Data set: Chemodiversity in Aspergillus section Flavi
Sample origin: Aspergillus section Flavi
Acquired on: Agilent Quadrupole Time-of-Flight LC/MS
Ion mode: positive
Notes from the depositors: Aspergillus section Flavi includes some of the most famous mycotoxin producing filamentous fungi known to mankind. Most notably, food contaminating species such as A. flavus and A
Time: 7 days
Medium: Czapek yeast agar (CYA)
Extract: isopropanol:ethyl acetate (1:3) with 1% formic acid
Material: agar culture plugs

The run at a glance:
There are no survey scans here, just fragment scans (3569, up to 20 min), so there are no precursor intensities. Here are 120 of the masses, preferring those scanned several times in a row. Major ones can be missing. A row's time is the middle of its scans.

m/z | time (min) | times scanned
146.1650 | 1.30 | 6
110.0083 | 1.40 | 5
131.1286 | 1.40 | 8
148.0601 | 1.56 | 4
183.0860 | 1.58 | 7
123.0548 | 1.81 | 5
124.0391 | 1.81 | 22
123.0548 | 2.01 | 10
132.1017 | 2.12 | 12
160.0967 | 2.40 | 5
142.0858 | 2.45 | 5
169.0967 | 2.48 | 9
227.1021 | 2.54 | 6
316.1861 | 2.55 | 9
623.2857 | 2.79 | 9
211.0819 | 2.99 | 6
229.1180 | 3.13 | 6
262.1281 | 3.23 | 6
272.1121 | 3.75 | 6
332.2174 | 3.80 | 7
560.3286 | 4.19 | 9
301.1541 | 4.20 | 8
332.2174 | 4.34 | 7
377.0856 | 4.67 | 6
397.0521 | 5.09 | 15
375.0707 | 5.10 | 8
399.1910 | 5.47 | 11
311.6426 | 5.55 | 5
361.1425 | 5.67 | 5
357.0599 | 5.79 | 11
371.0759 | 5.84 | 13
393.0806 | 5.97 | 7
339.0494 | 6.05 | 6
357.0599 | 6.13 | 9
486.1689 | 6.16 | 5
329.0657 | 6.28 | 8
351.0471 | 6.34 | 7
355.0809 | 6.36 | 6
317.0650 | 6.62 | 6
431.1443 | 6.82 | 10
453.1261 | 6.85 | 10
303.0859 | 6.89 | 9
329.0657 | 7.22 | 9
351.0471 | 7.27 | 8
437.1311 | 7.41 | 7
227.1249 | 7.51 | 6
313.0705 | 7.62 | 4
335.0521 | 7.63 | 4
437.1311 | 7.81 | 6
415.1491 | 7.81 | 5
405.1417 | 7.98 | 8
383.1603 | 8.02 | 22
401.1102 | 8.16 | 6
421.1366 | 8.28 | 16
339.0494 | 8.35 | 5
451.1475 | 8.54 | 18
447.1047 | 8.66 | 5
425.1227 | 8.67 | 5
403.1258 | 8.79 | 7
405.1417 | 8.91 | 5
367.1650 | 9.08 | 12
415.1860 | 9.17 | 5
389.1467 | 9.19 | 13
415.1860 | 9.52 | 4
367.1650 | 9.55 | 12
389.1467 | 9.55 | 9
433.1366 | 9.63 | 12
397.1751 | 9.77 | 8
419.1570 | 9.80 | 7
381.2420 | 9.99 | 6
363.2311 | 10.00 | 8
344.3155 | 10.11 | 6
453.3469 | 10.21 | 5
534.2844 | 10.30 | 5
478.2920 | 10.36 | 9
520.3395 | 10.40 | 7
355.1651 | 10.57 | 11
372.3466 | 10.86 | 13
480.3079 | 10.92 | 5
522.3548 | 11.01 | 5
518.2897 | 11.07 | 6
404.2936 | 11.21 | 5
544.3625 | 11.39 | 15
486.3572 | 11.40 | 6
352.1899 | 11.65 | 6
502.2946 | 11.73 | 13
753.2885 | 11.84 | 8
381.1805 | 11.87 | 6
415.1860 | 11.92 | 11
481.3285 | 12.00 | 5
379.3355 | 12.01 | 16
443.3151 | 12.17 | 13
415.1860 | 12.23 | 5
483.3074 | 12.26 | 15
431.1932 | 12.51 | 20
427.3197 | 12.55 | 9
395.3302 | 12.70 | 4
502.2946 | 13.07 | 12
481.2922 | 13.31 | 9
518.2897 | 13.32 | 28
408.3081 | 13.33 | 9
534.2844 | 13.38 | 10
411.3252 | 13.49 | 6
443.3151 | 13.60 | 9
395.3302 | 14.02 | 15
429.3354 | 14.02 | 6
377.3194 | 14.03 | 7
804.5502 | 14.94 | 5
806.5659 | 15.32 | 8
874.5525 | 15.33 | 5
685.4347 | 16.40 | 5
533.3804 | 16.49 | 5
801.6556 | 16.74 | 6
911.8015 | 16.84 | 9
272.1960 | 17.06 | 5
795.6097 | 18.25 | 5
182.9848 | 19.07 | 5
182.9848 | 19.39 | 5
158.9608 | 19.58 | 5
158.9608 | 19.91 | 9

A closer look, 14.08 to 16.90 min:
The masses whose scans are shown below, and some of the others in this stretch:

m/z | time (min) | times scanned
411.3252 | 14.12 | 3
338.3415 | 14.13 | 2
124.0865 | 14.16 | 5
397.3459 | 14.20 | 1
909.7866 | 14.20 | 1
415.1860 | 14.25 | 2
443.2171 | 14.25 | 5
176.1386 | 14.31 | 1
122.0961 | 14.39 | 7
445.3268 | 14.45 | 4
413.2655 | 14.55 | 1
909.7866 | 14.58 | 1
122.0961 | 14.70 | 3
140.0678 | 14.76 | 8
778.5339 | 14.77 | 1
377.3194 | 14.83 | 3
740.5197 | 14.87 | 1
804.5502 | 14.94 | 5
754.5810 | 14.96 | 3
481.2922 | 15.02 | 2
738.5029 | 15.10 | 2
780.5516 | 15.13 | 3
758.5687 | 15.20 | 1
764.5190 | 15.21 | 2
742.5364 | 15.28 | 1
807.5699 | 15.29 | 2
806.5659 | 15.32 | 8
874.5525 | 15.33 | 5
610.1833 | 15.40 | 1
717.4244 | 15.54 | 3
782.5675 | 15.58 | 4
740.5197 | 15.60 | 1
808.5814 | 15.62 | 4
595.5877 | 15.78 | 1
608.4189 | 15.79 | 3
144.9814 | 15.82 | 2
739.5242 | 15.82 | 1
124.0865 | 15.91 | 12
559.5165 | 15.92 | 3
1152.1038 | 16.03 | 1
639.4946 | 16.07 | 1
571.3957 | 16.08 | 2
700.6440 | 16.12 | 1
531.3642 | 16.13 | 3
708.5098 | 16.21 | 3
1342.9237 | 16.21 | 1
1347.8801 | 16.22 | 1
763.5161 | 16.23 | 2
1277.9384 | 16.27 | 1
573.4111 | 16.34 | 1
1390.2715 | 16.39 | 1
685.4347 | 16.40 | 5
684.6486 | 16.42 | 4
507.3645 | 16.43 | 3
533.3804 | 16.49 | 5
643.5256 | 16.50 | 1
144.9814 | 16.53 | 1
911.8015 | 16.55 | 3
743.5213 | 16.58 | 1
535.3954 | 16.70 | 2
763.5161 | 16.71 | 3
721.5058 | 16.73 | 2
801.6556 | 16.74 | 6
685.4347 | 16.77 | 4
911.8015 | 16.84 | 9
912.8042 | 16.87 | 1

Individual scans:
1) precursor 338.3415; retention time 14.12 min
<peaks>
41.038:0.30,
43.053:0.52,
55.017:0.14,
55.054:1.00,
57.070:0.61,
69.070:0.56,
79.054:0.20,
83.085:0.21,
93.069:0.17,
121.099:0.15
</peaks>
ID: Composition C22H44NO+; not identified further. Estimated probability 1.00.
Fragment ions: 93.069: C7H9+; 83.085: C6H11+; 79.054: C6H7+; 69.070: C5H9+; 57.070: C4H9+; 55.054: C4H7+; 55.017: C3H3O+; 43.053: C3H7+; 41.038: C3H5+

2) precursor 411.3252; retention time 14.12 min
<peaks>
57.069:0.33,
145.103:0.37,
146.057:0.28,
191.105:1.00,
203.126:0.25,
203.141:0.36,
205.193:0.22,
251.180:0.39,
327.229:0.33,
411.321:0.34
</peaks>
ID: C28H43O2+; most likely C28H42O2 as [M+H]+. No structure assigned.

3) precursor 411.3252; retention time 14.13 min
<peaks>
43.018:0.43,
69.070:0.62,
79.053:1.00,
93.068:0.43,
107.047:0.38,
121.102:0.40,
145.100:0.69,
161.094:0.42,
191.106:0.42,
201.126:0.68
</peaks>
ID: Ion formula probably C28H43O2+. Estimated probability 0.61.
Fragment ions: 201.126: C14H17O+; 191.106: C12H15O2+; 145.100: C11H13+; 121.102: C9H13+; 69.070: C5H9+; 43.018: C2H3O+

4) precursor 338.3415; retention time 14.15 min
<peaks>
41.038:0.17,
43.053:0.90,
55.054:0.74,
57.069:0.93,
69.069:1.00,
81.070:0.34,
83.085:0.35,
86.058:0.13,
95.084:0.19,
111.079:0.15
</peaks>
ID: C22H44NO+; most likely C22H43NO as [M+H]+. No structure assigned. Estimated probability 0.92. Likely class: Fatty Acyls.
Fragment ions: 111.079: C7H11O+; 95.084: C7H11+; 83.085: C6H11+; 81.070: C6H9+; 69.069: C5H9+; 57.069: C4H9+; 55.054: C4H7+; 43.053: C3H7+; 41.038: C3H5+

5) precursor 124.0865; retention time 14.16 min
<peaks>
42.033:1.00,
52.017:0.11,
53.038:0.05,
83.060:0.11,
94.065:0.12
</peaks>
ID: [M+H]+ of C6H9N3; best candidate, uncertain: 3,3'-Iminobispropanenitrile, N#CCCNCCC#N. Estimated probability 0.66.
Fragment ions: 83.060: C4H7N2+ (C2H3N lost); 53.038: C4H5+ (C2H5N3 lost); 52.017: C3H2N+ (C3H8N2 lost); 42.033: C2H4N+ (C4H6N2 lost)
Candidates for C6H9N3 [M+H]+, with the chance of each: 3,3'-Iminobispropanenitrile, N#CCCNCCC#N, p=0.66; 2,5-dimethylpyrimidin-4-amine, Cc1ncc(C)c(N)n1, p=0.04; none of these, p=0.30

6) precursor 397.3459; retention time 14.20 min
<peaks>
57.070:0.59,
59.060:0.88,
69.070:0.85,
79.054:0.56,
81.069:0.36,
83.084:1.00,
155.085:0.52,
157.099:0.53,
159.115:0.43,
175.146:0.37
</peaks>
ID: Ion formula probably C28H45O+. This scan alone may not settle the call.

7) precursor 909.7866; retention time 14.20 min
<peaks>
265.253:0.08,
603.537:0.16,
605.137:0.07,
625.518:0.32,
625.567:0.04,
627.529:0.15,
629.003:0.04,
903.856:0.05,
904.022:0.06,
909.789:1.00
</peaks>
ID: C59H105O6+; most likely C59H104O6 as [M+H]+. No structure assigned.

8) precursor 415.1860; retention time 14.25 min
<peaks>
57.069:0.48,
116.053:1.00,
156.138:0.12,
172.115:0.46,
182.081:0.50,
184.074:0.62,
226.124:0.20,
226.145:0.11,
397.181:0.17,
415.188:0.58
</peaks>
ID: Small ions: 156.138 C9H18NO+, 57.069 C4H9+.

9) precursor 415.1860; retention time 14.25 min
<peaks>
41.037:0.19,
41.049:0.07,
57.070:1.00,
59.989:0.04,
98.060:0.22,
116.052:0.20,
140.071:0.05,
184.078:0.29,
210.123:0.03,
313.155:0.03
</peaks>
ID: Ion formula probably C22H27N2O6+. Estimated probability 0.61.
Fragment ions: 140.071: C7H10NO2+; 98.060: C5H8NO+; 57.070: C4H9+; 41.037: C3H5+

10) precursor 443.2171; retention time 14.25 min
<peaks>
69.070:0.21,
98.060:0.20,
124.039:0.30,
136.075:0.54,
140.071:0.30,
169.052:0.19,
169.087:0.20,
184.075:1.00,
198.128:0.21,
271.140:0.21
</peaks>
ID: Small ions: 140.071 C7H10NO2+, 136.075 C8H10NO+, 124.039 C6H6NO2+, 69.070 C5H9+.

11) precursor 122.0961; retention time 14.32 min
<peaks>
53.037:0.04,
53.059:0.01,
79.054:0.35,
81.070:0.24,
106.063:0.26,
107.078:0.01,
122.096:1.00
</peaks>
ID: Composition C8H12N+; not identified further. Estimated probability 1.00.
Fragment ions: 122.096: C8H12N+ precursor; 81.070: C6H9+ (C2H3N lost); 79.054: C6H7+ (C2H5N lost)

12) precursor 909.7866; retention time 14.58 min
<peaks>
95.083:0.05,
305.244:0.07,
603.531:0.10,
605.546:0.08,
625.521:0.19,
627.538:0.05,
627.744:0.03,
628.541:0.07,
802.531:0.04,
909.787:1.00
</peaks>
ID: Ion formula probably C57H106NaO6+.

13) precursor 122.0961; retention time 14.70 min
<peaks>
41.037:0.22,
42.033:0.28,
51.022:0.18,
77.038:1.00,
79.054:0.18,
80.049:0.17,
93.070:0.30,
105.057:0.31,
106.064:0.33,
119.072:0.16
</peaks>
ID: C8H12N+; most likely C8H11N as [M+H]+. No structure assigned. Estimated probability 0.95.
Fragment ions: 93.070: C7H9+ (CH3N lost); 80.049: C5H6N+ (C3H6 lost); 79.054: C6H7+ (C2H5N lost); 77.038: C6H5+ (C2H7N lost); 51.022: C4H3+ (C4H9N lost); 42.033: C2H4N+ (C6H8 lost)
Candidates for C8H11N [M+H]+, with the chance of each: 2,4,6-Trimethylpyridine, Cc1cc(C)nc(C)c1, p=0.27; N,N-Dimethylaniline, CN(C)c1ccccc1, p=0.15; 2,4-Dimethylaniline, Cc1ccc(N)c(C)c1, p=0.09; 2,5-Xylidine, Cc1ccc(C)c(N)c1, p=0.05; none of these, p=0.44

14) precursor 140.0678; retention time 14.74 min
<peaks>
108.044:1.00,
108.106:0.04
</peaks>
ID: Ion formula probably C5H11NNaO2+. This scan alone may not settle the call. Some main peaks are unassigned, so the spectrum may be mixed.

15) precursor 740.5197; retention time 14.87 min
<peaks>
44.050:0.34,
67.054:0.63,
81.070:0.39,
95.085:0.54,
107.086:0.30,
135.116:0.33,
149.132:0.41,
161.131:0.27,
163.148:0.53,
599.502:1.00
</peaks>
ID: Lipid: PE 36:4 (C41H74NO8P, [M+H]+). Only the total of carbons and double bonds is known.
Fragment ions: 599.502: C39H67O4+; 163.148: C12H19+; 161.131: C12H17+; 149.132: C11H17+; 135.116: C10H15+; 95.085: C7H11+; 81.070: C6H9+; 67.054: C5H7+; 44.050: C2H6N+

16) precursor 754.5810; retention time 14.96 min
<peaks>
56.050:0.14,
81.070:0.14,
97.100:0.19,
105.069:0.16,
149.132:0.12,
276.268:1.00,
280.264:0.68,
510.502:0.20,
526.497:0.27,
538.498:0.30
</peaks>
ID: C43H80NO9+; most likely C43H79NO9 as [M+H]+. No structure assigned. Estimated probability 0.86.
Fragment ions: 526.497: C36H64NO+; 510.502: C36H64N+; 280.264: C18H34NO+; 276.268: C19H34N+; 149.132: C11H17+; 105.069: C8H9+; 97.100: C7H13+; 81.070: C6H9+; 56.050: C3H6N+

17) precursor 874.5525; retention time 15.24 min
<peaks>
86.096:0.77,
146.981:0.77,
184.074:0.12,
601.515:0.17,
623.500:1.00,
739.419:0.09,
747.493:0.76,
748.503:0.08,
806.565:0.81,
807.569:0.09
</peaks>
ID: Small ions: 86.096 C5H12N+.

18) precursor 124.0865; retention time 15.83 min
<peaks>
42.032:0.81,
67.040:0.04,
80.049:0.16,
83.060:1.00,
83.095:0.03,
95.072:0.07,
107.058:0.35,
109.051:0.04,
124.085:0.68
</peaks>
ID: Small ions: 83.060 C4H7N2+, 80.049 C5H6N+.

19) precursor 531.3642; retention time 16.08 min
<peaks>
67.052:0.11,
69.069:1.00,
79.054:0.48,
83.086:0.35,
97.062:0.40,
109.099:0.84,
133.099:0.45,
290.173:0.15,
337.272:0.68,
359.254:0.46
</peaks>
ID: Ion formula probably C30H52NaO6+.
Fragment ions: 359.254: C21H36NaO3+; 337.272: C21H37O3+; 97.062: C4H10NaO+; 83.086: C6H11+; 79.054: C6H7+; 69.069: C5H9+

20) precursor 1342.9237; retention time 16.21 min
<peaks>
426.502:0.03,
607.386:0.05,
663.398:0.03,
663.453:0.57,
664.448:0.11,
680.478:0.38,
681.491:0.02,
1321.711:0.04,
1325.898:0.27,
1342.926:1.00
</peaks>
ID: Composition C84H130NO8P2+; not identified further. Another ion of the same compound would help confirm this.

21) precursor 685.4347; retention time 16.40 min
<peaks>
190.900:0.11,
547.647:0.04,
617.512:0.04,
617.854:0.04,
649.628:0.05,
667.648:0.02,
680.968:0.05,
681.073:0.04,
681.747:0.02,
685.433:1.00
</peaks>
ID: Composition C42H63NaO4P+; not identified further. Another ion of the same compound would help confirm this.

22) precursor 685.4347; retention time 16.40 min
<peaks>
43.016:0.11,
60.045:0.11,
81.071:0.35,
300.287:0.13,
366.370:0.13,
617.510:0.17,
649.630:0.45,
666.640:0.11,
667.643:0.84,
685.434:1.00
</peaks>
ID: Composition C42H63NaO4P+; not identified further. Another ion of the same compound would help confirm this.

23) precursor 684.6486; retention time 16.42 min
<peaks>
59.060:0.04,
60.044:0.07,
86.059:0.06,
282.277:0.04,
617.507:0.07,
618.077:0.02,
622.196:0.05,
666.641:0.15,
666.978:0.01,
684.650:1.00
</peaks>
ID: Ion formula probably C42H86NO5+.

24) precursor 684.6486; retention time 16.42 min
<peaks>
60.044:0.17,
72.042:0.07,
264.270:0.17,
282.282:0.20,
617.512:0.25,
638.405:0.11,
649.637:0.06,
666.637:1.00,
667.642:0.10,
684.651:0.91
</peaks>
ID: Likely the lipid Cer 42:0;O4 (C42H85NO5, [M+H]+). This scan alone may not settle the call. Estimated probability 0.75.
Fragment ions: 684.651: C42H86NO5+ precursor; 666.637: C42H84NO4+ (H2O lost); 60.044: C2H6NO+

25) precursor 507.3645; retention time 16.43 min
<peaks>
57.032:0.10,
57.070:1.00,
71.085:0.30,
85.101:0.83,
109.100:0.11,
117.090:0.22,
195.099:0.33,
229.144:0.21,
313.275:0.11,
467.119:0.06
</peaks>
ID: Ion formula probably C28H52NaO6+.
Fragment ions: 195.099: C9H16NaO3+; 85.101: C6H13+; 71.085: C5H11+; 57.070: C4H9+

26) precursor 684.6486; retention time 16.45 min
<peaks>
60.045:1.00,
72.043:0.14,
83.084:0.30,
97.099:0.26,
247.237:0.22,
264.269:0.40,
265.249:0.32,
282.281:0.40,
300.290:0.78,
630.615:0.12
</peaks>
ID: C42H86NO5+; most likely C42H85NO5 as [M+H]+. No structure assigned. Estimated probability 0.91.
Fragment ions: 630.615: C42H80NO2+ (3 H2O lost); 300.290: C18H38NO2+; 264.269: C18H34N+; 72.043: C3H6NO+; 60.045: C2H6NO+

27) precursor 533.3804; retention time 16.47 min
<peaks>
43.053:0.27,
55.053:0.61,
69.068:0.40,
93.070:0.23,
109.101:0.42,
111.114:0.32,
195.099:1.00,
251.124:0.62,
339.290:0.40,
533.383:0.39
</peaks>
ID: Small ions: 109.101 C8H13+, 93.070 C7H9+, 43.053 C3H7+.

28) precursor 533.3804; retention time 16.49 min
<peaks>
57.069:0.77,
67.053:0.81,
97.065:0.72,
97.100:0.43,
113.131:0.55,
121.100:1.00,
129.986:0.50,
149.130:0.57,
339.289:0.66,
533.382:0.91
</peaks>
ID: Small ions: 121.100 C9H13+, 97.065 C6H9O+, 57.069 C4H9+.

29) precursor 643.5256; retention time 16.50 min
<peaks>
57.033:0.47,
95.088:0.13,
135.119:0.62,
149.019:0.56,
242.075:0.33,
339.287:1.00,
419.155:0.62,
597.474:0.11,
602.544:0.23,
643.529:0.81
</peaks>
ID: Ion formula probably C39H72NaO5+. Some main peaks are unassigned, so the spectrum may be mixed.

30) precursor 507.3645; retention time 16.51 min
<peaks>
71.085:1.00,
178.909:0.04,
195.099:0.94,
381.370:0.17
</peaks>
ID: Ion formula probably C28H52NaO6+.
Fragment ions: 195.099: C9H16NaO3+; 71.085: C5H11+

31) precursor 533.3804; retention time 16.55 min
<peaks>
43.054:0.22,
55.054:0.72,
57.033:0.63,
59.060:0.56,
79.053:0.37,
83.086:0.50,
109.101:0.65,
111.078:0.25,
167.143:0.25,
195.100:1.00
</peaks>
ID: Small ions: 167.143 C11H19O+, 109.101 C8H13+, 83.086 C6H11+, 79.053 C6H7+, 59.060 C2H7N2+, 57.033 C3H5O+, 55.054 C4H7+, 43.054 C3H7+. Candidate ion formulas, none certain: C28H49N6O4+, score 0.12.

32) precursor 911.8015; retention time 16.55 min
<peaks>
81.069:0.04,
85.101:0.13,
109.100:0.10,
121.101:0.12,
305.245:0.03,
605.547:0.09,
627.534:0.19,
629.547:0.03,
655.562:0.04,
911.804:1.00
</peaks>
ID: Small ions: 121.101 C9H13+, 85.101 C6H13+, 81.069 C6H9+.

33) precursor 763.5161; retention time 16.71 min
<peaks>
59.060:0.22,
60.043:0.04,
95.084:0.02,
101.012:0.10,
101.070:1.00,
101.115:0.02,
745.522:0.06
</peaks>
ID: Small ions: 101.070 C4H9N2O+, 59.060 C2H7N2+.

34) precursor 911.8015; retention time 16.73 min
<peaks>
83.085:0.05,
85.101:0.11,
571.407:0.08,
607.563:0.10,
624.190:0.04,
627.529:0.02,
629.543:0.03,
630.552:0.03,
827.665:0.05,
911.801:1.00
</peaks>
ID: Small ions: 85.101 C6H13+, 83.085 C6H11+.

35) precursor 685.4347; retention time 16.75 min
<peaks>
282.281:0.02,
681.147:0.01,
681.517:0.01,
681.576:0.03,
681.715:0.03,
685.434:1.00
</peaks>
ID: Composition C42H63NaO4P+; not identified further. Another ion of the same compound would help confirm this.

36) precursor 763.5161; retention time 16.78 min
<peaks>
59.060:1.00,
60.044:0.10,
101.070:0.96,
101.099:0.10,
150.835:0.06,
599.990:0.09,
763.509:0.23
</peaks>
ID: Small ions: 101.070 C4H9N2O+, 60.044 C2H6NO+, 59.060 C2H7N2+.

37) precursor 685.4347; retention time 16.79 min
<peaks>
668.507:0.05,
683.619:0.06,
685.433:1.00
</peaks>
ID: Composition C42H63NaO4P+; not identified further. Another ion of the same compound would help confirm this.

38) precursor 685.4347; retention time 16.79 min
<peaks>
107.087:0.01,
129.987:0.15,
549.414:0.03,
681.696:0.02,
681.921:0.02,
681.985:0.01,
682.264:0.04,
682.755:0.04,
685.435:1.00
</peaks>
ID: Composition C42H63NaO4P+; not identified further. Another ion of the same compound would help confirm this.

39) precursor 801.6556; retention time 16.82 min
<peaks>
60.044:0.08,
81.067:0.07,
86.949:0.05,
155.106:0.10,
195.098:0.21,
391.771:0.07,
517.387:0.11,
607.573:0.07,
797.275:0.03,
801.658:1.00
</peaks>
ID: Small ions: 155.106 C9H15O2+, 60.044 C2H6NO+.

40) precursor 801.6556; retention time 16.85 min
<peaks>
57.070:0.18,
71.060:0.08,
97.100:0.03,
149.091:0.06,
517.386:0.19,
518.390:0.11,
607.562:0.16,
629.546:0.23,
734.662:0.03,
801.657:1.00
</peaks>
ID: Small ions: 71.060 C3H7N2+, 57.070 C4H9+.

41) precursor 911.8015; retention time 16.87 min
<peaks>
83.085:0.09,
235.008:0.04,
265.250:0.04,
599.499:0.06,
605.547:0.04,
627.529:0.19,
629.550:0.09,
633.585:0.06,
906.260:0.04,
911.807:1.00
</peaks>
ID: Small ions: 83.085 C6H11+.

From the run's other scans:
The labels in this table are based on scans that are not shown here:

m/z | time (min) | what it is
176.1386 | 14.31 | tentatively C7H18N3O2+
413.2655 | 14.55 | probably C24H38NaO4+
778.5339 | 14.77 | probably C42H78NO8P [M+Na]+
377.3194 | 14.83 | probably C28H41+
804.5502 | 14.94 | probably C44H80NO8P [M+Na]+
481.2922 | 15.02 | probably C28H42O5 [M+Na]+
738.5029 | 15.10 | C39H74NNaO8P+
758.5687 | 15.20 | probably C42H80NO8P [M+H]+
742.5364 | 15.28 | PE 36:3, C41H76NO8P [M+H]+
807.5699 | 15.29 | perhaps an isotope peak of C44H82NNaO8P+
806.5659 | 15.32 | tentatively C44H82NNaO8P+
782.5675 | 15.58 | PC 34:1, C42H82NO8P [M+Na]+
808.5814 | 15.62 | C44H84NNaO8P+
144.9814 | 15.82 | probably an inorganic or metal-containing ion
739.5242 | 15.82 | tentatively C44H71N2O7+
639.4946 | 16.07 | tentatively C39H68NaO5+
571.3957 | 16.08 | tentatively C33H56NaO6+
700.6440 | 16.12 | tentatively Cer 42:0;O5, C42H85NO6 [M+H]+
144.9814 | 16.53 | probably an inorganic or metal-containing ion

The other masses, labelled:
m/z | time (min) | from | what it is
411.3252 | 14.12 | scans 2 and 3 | probably C28H42O2 [M+H]+
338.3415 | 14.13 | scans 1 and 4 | probably C22H43NO [M+H]+
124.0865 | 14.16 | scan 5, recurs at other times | tentatively 3,3'-Iminobispropanenitrile, C6H9N3 [M+H]+ (perhaps background, or a peak's tail)
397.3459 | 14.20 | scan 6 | tentatively C28H45O+
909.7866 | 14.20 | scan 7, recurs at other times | probably C59H104O6 [M+H]+ (perhaps background, or a peak's tail)
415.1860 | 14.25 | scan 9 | tentatively C22H27N2O6+
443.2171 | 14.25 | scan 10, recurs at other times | not assigned (perhaps background, or a peak's tail)
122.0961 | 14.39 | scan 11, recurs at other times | C8H12N+ (perhaps background, or a peak's tail)
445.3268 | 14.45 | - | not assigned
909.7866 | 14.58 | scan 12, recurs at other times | tentatively C57H106NaO6+ (perhaps background, or a peak's tail)
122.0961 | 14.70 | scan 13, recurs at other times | probably C8H11N [M+H]+ (perhaps background, or a peak's tail)
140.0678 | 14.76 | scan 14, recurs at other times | tentatively C5H11NNaO2+ (the spectrum may be mixed) (perhaps background, or a peak's tail)
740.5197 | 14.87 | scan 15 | PE 36:4, C41H74NO8P [M+H]+
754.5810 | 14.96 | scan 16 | probably C43H79NO9 [M+H]+
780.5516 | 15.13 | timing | probably [M+Na]+ of the molecule that gives 758.5687 (C42H80NO8P)
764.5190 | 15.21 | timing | probably [M+Na]+ of the molecule that gives 742.5364 (PE 36:3)
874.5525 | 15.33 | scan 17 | not assigned
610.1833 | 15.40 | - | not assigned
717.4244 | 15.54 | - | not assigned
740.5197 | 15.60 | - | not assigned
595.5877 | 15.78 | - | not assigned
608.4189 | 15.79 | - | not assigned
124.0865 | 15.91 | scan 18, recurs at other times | not assigned (perhaps background, or a peak's tail)
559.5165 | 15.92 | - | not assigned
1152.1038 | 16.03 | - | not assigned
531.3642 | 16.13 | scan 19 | tentatively C30H52NaO6+
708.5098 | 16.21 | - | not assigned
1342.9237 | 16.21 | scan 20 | probably C84H130NO8P2+
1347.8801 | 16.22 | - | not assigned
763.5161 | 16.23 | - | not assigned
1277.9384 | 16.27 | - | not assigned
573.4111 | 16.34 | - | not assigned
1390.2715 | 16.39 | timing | probably [2M+Na]+ of the molecule that gives 684.6486 (likely Cer 42:0;O4)
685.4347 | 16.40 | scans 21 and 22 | probably C42H63NaO4P+
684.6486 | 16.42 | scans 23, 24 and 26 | likely Cer 42:0;O4, C42H85NO5 [M+H]+
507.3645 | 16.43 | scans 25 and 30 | tentatively C28H52NaO6+
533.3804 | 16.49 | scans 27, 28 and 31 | not assigned
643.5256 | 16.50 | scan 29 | tentatively C39H72NaO5+ (the spectrum may be mixed)
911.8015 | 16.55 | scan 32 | not assigned
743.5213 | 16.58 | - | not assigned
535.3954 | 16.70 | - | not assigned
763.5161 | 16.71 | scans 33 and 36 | not assigned
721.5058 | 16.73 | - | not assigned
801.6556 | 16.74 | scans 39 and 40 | not assigned
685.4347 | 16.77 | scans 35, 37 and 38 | probably C42H63NaO4P+
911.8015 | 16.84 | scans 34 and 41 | not assigned
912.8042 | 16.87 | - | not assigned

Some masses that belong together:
- At 15.20 min, 2 masses probably come from one molecule, C42H80NO8P: 758.5687 [M+H]+ and 780.5516 [M+Na]+.
- At 15.28 min, 2 masses probably come from one molecule, PE 36:3 (C41H76NO8P): 742.5364 [M+H]+ and 764.5190 [M+Na]+.
- At 16.42 min, 2 masses probably come from one molecule, likely Cer 42:0;O4 (C42H85NO5): 684.6486 [M+H]+ and 1390.2715 [2M+Na]+.